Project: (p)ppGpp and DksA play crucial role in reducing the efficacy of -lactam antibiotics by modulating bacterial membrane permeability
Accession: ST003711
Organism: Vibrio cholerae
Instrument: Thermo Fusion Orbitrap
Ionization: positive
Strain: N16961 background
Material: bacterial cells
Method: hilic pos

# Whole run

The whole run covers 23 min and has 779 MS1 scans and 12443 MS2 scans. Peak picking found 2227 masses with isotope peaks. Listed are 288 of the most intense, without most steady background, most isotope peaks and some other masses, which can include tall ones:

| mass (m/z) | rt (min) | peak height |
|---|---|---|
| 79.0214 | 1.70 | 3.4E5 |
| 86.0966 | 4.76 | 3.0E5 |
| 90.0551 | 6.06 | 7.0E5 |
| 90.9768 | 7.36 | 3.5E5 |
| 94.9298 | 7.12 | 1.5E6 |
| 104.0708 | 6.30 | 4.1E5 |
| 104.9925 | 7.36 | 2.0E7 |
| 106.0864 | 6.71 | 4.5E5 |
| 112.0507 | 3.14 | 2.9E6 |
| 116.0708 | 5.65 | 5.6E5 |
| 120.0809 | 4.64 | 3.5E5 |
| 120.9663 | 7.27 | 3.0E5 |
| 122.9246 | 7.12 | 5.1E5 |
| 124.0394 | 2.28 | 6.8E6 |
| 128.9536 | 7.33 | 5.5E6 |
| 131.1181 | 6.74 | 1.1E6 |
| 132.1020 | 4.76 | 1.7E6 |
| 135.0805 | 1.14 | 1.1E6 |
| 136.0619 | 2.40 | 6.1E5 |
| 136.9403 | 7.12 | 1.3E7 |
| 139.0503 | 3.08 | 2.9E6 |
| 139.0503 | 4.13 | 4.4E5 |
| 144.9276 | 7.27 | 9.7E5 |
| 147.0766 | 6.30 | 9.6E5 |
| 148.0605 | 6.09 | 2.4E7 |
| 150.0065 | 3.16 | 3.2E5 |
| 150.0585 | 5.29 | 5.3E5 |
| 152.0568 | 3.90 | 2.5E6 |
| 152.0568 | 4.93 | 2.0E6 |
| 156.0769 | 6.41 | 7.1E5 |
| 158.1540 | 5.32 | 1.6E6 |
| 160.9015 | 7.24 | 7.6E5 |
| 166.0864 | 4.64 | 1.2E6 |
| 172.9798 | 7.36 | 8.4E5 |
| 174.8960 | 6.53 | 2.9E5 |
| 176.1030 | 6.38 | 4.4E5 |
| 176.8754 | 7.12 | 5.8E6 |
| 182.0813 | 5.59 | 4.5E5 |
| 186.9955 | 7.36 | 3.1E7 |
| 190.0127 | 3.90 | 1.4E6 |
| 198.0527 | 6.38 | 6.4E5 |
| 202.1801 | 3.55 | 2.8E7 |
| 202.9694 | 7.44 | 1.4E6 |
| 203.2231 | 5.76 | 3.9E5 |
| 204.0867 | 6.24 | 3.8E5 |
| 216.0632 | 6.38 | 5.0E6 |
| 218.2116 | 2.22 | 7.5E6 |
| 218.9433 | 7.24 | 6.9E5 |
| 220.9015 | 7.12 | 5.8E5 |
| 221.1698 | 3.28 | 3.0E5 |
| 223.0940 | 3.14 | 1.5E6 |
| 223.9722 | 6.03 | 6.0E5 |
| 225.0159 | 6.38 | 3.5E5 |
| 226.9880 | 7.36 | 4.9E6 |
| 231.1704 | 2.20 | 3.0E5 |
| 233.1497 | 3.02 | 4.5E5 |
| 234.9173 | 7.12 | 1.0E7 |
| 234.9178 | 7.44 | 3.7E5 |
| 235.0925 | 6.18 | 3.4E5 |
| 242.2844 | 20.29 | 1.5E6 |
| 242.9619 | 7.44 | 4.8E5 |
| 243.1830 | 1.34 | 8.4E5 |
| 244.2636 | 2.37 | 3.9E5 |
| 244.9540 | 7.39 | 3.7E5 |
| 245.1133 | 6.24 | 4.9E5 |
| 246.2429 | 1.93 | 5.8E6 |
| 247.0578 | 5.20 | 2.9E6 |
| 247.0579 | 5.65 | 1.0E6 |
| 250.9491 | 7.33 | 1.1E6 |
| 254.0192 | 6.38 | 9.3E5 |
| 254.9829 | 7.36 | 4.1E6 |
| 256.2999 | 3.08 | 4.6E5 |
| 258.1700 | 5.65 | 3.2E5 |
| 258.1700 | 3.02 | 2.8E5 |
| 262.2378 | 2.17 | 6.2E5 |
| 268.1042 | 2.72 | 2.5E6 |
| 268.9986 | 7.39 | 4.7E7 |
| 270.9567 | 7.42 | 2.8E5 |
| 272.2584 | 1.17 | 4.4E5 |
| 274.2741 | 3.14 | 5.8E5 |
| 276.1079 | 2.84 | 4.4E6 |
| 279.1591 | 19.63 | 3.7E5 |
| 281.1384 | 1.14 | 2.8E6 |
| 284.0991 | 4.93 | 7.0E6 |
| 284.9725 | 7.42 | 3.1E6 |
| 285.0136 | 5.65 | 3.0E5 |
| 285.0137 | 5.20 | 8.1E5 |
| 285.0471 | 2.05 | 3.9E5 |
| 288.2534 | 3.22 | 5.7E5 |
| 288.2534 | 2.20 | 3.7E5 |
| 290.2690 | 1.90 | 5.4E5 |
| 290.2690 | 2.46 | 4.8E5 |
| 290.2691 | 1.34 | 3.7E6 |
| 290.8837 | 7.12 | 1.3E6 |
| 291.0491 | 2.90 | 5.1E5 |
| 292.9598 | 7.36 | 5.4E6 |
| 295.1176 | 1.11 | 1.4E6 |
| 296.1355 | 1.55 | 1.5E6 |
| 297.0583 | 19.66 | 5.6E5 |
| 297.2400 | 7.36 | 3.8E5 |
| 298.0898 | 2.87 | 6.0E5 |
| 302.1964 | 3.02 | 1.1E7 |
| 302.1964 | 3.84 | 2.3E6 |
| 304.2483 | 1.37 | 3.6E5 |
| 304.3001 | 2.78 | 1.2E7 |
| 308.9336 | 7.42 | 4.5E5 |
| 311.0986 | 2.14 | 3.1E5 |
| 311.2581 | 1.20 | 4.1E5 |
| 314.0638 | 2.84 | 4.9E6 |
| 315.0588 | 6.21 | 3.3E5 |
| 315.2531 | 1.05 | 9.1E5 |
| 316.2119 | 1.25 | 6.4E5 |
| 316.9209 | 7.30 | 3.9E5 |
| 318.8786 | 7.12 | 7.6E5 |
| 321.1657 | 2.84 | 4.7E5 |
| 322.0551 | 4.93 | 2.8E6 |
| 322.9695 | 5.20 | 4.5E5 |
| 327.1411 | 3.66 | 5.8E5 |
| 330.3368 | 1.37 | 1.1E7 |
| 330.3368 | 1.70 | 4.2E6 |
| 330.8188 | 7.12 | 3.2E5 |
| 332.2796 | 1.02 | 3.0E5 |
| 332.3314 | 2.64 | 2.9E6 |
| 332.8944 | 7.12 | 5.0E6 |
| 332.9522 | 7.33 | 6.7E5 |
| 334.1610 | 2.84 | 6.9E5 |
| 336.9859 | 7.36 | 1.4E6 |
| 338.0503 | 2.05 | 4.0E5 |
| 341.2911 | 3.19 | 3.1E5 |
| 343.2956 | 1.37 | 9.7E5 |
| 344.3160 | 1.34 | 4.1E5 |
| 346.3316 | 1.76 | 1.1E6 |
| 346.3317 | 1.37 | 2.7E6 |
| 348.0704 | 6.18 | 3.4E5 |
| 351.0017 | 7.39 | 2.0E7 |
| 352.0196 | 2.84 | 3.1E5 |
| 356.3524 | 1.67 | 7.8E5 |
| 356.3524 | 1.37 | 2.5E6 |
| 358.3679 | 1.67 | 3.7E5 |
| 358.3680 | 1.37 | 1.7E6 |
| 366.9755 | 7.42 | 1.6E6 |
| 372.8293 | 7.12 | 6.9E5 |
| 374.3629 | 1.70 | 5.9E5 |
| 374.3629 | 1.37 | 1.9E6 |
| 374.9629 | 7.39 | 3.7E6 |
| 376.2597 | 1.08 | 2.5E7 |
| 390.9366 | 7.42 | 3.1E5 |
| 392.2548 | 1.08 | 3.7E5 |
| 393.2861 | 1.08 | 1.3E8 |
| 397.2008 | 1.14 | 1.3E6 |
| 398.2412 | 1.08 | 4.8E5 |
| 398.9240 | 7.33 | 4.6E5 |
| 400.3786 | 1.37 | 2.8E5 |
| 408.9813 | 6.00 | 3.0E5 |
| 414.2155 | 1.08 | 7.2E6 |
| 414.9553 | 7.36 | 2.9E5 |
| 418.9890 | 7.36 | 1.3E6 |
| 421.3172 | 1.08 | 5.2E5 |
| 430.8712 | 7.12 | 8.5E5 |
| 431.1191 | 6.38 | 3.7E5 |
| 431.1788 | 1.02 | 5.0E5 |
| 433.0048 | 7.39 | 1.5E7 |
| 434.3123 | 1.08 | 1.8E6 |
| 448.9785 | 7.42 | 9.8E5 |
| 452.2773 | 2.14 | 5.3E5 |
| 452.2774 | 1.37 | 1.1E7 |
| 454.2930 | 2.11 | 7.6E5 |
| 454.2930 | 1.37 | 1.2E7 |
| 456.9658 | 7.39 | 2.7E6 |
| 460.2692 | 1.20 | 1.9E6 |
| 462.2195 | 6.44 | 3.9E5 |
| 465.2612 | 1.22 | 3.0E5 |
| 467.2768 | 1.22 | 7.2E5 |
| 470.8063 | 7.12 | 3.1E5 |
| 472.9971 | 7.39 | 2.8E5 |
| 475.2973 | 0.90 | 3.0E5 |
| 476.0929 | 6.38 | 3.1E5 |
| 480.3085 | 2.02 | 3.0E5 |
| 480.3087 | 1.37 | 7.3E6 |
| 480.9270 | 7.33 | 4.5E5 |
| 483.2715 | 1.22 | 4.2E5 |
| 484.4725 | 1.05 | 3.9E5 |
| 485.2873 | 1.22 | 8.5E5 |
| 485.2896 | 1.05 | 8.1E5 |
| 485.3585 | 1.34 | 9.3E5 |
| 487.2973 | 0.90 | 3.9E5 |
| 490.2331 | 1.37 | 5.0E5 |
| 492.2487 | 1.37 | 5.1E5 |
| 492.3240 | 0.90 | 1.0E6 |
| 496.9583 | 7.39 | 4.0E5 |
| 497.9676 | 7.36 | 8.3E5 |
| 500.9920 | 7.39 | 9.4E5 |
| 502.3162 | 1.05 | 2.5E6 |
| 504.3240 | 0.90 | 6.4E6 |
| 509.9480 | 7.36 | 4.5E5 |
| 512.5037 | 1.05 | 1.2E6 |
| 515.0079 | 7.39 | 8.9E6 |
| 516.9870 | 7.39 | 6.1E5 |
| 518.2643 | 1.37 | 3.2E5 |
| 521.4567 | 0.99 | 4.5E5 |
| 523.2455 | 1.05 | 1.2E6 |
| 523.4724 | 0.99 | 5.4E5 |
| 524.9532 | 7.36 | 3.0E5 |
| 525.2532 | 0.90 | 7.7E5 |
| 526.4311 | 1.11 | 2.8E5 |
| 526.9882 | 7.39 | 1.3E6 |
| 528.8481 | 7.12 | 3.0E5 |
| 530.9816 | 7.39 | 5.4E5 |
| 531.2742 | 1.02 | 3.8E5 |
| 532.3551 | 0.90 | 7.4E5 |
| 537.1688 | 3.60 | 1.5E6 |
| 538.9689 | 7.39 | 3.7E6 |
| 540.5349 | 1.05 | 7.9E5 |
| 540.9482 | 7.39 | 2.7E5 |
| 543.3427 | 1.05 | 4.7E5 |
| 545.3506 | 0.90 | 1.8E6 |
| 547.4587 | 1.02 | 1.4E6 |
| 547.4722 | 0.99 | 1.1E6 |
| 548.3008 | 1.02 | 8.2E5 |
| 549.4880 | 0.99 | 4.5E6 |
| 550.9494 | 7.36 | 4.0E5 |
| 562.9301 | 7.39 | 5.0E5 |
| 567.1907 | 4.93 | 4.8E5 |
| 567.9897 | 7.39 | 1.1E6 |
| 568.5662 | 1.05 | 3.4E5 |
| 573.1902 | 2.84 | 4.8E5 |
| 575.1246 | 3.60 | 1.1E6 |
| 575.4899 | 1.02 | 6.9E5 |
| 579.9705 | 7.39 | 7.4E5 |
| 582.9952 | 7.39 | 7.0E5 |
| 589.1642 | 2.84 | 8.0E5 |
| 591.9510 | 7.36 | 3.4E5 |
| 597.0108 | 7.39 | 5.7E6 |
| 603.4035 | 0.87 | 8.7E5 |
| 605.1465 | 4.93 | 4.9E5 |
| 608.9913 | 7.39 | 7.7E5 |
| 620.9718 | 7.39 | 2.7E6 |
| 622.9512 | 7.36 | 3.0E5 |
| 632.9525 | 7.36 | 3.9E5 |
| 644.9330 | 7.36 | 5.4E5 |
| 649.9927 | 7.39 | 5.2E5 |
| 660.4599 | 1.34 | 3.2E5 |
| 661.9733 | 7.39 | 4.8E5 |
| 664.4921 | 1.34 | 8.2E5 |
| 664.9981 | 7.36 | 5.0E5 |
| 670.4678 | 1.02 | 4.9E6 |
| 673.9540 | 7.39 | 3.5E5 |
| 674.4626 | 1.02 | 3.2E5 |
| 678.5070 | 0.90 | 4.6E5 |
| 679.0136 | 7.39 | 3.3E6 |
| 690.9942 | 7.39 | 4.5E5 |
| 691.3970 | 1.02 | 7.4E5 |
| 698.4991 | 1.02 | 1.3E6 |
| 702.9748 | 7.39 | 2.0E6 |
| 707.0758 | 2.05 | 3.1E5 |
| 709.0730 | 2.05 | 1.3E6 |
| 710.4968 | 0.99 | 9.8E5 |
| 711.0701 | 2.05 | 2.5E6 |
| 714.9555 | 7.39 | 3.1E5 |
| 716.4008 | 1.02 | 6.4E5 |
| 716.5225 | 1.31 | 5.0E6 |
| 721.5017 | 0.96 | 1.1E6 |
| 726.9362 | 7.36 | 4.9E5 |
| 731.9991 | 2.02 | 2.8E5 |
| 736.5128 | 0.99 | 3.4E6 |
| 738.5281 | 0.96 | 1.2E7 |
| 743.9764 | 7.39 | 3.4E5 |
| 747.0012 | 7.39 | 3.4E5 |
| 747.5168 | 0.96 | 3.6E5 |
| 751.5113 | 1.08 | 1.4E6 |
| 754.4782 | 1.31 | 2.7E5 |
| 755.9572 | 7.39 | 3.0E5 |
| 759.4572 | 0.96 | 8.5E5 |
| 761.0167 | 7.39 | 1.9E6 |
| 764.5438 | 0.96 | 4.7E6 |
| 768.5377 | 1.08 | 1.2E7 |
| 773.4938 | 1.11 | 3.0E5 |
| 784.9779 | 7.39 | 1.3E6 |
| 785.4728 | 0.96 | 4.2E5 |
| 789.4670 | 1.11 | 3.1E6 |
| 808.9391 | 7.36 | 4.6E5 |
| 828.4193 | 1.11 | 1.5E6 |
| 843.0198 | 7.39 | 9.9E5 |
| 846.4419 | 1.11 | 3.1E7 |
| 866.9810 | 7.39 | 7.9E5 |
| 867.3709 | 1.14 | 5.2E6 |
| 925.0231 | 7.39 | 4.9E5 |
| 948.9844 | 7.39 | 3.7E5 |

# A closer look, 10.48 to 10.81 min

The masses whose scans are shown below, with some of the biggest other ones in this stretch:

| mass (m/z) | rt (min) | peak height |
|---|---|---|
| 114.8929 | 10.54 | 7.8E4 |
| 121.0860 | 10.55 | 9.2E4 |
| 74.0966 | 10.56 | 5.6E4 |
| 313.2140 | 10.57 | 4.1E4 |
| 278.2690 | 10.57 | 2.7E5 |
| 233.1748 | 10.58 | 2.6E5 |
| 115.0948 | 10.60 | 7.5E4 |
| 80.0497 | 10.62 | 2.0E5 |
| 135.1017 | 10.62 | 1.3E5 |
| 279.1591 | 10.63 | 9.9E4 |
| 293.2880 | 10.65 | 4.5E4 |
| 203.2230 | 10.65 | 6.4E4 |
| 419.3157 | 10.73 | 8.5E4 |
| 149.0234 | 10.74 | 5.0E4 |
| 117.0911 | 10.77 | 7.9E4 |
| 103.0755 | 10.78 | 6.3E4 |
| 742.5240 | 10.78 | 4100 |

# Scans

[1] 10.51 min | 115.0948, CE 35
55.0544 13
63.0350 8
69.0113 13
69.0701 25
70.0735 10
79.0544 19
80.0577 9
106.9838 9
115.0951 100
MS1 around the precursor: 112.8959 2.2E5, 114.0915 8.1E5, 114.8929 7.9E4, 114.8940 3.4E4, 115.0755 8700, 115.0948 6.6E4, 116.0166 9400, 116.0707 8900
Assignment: Ion formula C6H12NO+; adduct and structure open. What was isolated is the M+1 isotope of that ion. The spectrum may be mixed.

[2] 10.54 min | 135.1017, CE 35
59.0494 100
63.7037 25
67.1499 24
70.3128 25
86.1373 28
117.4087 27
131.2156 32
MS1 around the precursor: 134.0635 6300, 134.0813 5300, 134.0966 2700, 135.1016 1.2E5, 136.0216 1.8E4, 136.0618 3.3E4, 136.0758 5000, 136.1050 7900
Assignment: Ion formula C6H15O3+; adduct and structure open. A better scan would help confirm this. Some main peaks are unassigned, so the spectrum may be mixed.

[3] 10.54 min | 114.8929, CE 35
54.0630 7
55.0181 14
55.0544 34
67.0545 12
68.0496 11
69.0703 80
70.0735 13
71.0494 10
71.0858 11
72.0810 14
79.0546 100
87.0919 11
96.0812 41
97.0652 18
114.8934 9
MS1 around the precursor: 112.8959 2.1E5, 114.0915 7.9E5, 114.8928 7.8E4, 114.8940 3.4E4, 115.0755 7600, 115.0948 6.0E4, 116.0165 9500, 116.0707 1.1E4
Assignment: No confident formula. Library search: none. The spectrum may be mixed.

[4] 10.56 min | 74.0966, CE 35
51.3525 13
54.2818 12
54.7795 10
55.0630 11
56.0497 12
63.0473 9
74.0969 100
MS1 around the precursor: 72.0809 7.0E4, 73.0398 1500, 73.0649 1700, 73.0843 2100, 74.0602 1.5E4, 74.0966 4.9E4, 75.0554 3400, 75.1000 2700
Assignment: Ion formula probably C4H12N+.

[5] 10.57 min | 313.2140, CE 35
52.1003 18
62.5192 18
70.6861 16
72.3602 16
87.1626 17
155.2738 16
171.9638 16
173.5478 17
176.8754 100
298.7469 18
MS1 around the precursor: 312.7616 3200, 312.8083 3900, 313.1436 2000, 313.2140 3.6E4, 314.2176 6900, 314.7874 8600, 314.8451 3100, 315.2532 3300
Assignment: Ion formula C16H34KO3+; adduct and structure open. This ion alone may not settle the call. Some main peaks are unassigned, so the spectrum may be mixed.

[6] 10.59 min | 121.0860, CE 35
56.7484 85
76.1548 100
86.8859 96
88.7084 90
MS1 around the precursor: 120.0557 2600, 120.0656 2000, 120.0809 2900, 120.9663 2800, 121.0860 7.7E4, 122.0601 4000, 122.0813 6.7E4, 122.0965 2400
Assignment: Ion formula probably C5H13O3+. A better scan would help confirm this. Some main peaks are unassigned, so the spectrum may be mixed.

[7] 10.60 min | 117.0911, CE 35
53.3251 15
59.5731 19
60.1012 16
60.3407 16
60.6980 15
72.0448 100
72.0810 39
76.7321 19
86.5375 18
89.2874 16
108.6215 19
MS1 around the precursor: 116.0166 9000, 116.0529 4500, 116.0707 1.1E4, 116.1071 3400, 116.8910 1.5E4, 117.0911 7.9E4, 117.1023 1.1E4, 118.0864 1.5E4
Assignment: Likely formula C6H12O2 ([M+H]+, ion C6H13O2+). Some main peaks are unassigned, so the spectrum may be mixed.

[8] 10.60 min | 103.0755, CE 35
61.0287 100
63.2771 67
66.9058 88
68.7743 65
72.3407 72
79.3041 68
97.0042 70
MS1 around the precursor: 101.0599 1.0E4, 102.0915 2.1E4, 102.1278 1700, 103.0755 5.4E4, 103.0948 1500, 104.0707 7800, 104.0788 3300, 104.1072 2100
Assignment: Likely formula C5H10O2 ([M+H]+, ion C5H11O2+). Some main peaks are unassigned, so the spectrum may be mixed.

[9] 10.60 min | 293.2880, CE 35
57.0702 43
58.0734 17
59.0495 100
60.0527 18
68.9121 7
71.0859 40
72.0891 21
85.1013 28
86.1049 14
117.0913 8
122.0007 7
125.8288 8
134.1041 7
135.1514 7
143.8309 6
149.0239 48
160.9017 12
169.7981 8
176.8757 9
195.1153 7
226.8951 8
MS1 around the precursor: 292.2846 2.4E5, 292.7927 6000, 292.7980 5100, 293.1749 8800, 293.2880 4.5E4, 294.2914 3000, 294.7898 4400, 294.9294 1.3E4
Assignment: Likely formula C16H34O3 ([M+NH4]+, ion C16H38NO3+). What was isolated is the M+1 isotope of that ion.

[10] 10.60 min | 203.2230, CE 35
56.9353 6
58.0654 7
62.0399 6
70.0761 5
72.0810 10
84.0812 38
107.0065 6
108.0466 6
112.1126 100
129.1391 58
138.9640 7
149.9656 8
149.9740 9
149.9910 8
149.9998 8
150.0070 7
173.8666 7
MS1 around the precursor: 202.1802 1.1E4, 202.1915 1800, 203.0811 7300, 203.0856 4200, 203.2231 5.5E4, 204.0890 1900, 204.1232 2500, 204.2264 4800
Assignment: Ion formula C10H27N4+; adduct and structure open. A better scan would help confirm this. Some main peaks are unassigned, so the spectrum may be mixed.

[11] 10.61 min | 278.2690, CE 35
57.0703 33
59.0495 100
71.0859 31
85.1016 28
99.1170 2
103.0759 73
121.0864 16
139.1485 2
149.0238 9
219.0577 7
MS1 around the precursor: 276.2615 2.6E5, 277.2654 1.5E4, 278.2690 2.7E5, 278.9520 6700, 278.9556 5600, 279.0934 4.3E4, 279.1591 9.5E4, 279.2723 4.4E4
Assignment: [M+NH4]+ of C15H32O3; a weak lead is 1-[2-(2-methoxyethoxy)ethoxy]decane, CCCCCCCCCCOCCOCCOC or something close to it. Class: Organooxygen compounds.
Fragment ions:
m/z 121.0864 C5H13O3+ (loss of C10H23N)
m/z 103.0759 C5H11O2+
m/z 85.1016 C6H13+
m/z 71.0859 C5H11+
m/z 59.0495 C3H7O+
m/z 57.0703 C4H9+

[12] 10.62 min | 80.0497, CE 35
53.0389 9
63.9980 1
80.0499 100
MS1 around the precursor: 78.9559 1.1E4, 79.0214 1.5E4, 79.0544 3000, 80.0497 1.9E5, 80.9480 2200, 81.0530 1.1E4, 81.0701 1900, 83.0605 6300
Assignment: Ion formula C5H6N+; adduct and structure open.
Fragment ions:
m/z 80.0499 precursor
m/z 53.0389 C4H5+ (loss of HCN)

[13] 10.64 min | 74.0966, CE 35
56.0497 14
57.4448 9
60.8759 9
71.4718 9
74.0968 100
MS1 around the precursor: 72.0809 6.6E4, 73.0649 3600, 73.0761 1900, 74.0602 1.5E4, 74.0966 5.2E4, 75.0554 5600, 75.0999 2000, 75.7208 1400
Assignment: Ion formula C4H12N+; adduct and structure open. A better scan would help confirm this.

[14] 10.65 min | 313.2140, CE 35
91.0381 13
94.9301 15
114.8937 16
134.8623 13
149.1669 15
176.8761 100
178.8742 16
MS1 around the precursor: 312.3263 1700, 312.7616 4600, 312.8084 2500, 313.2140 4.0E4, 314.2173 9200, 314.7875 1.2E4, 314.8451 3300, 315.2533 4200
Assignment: Ion formula C16H34KO3+; adduct and structure open. This ion alone may not settle the call. Some main peaks are unassigned, so the spectrum may be mixed.

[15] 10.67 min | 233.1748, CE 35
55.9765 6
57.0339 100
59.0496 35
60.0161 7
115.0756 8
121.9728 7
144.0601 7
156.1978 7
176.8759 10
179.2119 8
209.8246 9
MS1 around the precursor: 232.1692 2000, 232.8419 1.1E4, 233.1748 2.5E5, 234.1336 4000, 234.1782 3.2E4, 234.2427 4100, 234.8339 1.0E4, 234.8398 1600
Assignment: Likely formula C12H24O4 ([M+H]+, ion C12H25O4+). A better scan would help confirm this.
Fragment ions:
m/z 115.0756 C6H11O2+ (loss of C6H14O2)
m/z 59.0496 C3H7O+ (loss of C9H18O3)
m/z 57.0339 C3H5O+ (loss of C9H20O3)

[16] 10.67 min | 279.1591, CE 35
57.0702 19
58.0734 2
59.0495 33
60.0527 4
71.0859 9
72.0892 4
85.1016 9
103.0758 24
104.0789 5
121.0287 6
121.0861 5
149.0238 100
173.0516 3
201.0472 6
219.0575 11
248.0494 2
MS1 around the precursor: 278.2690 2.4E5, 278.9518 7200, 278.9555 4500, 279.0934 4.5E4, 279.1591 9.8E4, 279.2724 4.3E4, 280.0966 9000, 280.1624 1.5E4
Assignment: Ion formula C16H23O4+; adduct and structure open. Class: Benzene and substituted derivatives.
Chance of each structure for C16H22O4 [M+H]+:
Dibutyl phthalate, CCCCOC(=O)c1ccccc1C(=O)OCCCC (0.23)
Diisobutyl phthalate, CC(C)COC(=O)c1ccccc1C(=O)OCC(C)C (0.07)
Octyl hydrogen phthalate, CCCCCCCCOC(=O)c1ccccc1C(=O)O (0.07)
something else (0.63)
Fragment ions:
m/z 149.0238 C8H5O3+ (loss of C8H18O)
m/z 121.0861 C5H13O3+ (loss of C11H10O)
m/z 121.0287 C7H5O2+ (loss of C9H18O2)
m/z 103.0758 C5H11O2+ (loss of C11H12O2)
m/z 85.1016 C6H13+ (loss of C10H10O4)
m/z 71.0859 C5H11+
m/z 59.0495 C3H7O+
m/z 57.0702 C4H9+

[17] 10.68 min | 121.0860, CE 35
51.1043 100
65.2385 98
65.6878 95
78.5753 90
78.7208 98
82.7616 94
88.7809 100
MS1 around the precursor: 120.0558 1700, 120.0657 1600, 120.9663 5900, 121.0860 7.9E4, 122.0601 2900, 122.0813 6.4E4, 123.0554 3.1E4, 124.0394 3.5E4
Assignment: Ion formula C5H13O3+; adduct and structure open. A better scan would help confirm this. Some main peaks are unassigned, so the spectrum may be mixed.

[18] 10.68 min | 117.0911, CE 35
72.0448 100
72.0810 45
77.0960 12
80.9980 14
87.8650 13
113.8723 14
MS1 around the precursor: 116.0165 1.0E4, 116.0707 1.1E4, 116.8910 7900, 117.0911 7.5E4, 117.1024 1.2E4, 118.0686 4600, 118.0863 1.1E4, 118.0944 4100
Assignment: Likely formula C6H12O2 ([M+H]+, ion C6H13O2+). Some main peaks are unassigned, so the spectrum may be mixed.

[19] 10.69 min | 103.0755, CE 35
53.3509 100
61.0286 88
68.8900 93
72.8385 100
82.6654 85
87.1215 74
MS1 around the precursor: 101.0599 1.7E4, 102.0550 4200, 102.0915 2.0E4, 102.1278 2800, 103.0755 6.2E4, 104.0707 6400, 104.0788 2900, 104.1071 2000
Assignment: Likely formula C5H10O2 ([M+H]+, ion C5H11O2+). Some main peaks are unassigned, so the spectrum may be mixed.

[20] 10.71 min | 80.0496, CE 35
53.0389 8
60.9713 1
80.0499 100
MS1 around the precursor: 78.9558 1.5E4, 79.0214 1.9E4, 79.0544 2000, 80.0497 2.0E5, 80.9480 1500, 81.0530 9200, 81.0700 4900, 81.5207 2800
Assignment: Ion formula C5H6N+; adduct and structure open. A better scan would help confirm this.
Fragment ions:
m/z 80.0499 precursor
m/z 53.0389 C4H5+ (loss of HCN)

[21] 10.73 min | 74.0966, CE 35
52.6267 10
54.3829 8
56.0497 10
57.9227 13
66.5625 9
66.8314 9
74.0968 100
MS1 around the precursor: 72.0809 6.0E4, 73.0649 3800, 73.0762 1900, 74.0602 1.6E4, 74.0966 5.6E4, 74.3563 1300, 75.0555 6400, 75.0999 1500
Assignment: Ion formula probably C4H12N+. A better scan would help confirm this.

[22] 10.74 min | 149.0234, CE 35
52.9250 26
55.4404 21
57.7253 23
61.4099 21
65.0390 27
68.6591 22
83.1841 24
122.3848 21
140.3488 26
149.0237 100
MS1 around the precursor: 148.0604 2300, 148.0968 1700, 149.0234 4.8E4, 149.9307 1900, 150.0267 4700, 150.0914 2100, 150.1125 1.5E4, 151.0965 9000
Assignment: Ion formula C8H5O3+; adduct and structure open. A better scan would help confirm this. Some main peaks are unassigned, so the spectrum may be mixed.

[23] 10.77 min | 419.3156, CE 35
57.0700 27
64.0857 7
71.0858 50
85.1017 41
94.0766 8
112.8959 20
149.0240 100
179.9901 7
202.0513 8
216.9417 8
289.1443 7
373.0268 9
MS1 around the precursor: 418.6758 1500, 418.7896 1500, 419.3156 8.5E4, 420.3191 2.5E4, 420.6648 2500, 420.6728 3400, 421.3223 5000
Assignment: Candidate ion formulas, none certain: C26H43O4+ 0.79. If C26H43O4+: fragments: 149.0240 C8H5O3+, 85.1017 C6H13+, 71.0858 C5H11+, 57.0700 C4H9+. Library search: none.

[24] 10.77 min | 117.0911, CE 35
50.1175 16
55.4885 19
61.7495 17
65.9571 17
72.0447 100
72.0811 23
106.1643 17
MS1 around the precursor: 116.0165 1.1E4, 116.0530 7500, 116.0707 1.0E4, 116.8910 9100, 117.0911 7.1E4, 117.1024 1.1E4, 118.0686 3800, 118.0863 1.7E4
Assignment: Likely formula C6H12O2 ([M+H]+, ion C6H13O2+). Some main peaks are unassigned, so the spectrum may be mixed.

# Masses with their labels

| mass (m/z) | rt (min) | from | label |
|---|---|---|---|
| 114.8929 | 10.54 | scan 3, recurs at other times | unknown (perhaps background, or a peak's tail) |
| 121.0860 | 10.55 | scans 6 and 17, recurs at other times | tentatively C5H13O3+ (the spectrum may be mixed) (perhaps background, or a peak's tail) |
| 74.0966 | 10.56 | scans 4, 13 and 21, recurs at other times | tentatively C4H12N+ (perhaps background, or a peak's tail) |
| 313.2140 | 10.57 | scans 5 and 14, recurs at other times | probably C16H34KO3+ (the spectrum may be mixed) (perhaps background, or a peak's tail) |
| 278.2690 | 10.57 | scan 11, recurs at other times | tentatively 1-[2-(2-methoxyethoxy)ethoxy]decane or an isomer, C15H32O3 [M+NH4]+, usually a lab contaminant (perhaps background, or a peak's tail) |
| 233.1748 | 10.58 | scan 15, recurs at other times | probably C12H24O4 [M+H]+ (perhaps background, or a peak's tail) |
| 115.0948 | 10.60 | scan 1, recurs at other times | perhaps an isotope peak of C6H12NO+ (perhaps background, or a peak's tail) |
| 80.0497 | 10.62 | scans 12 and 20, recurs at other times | C5H6N+ (perhaps background, or a peak's tail) |
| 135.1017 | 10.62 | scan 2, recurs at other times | probably C6H15O3+ (the spectrum may be mixed) (perhaps background, or a peak's tail) |
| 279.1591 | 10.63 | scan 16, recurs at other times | C16H23O4+ (perhaps background, or a peak's tail) |
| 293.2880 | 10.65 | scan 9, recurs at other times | perhaps an isotope peak of C16H38NO3+ (perhaps background, or a peak's tail) |
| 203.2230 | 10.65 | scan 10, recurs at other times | probably C10H27N4+ (the spectrum may be mixed) (perhaps background, or a peak's tail) |
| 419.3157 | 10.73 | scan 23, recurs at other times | unknown (perhaps background, or a peak's tail) |
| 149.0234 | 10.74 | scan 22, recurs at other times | probably C8H5O3+ (the spectrum may be mixed) (perhaps background, or a peak's tail) |
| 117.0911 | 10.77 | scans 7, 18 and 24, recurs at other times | probably C6H12O2 [M+H]+ (the spectrum may be mixed) (perhaps background, or a peak's tail) |
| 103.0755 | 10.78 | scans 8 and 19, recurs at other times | probably C5H10O2 [M+H]+ (the spectrum may be mixed) (perhaps background, or a peak's tail) |
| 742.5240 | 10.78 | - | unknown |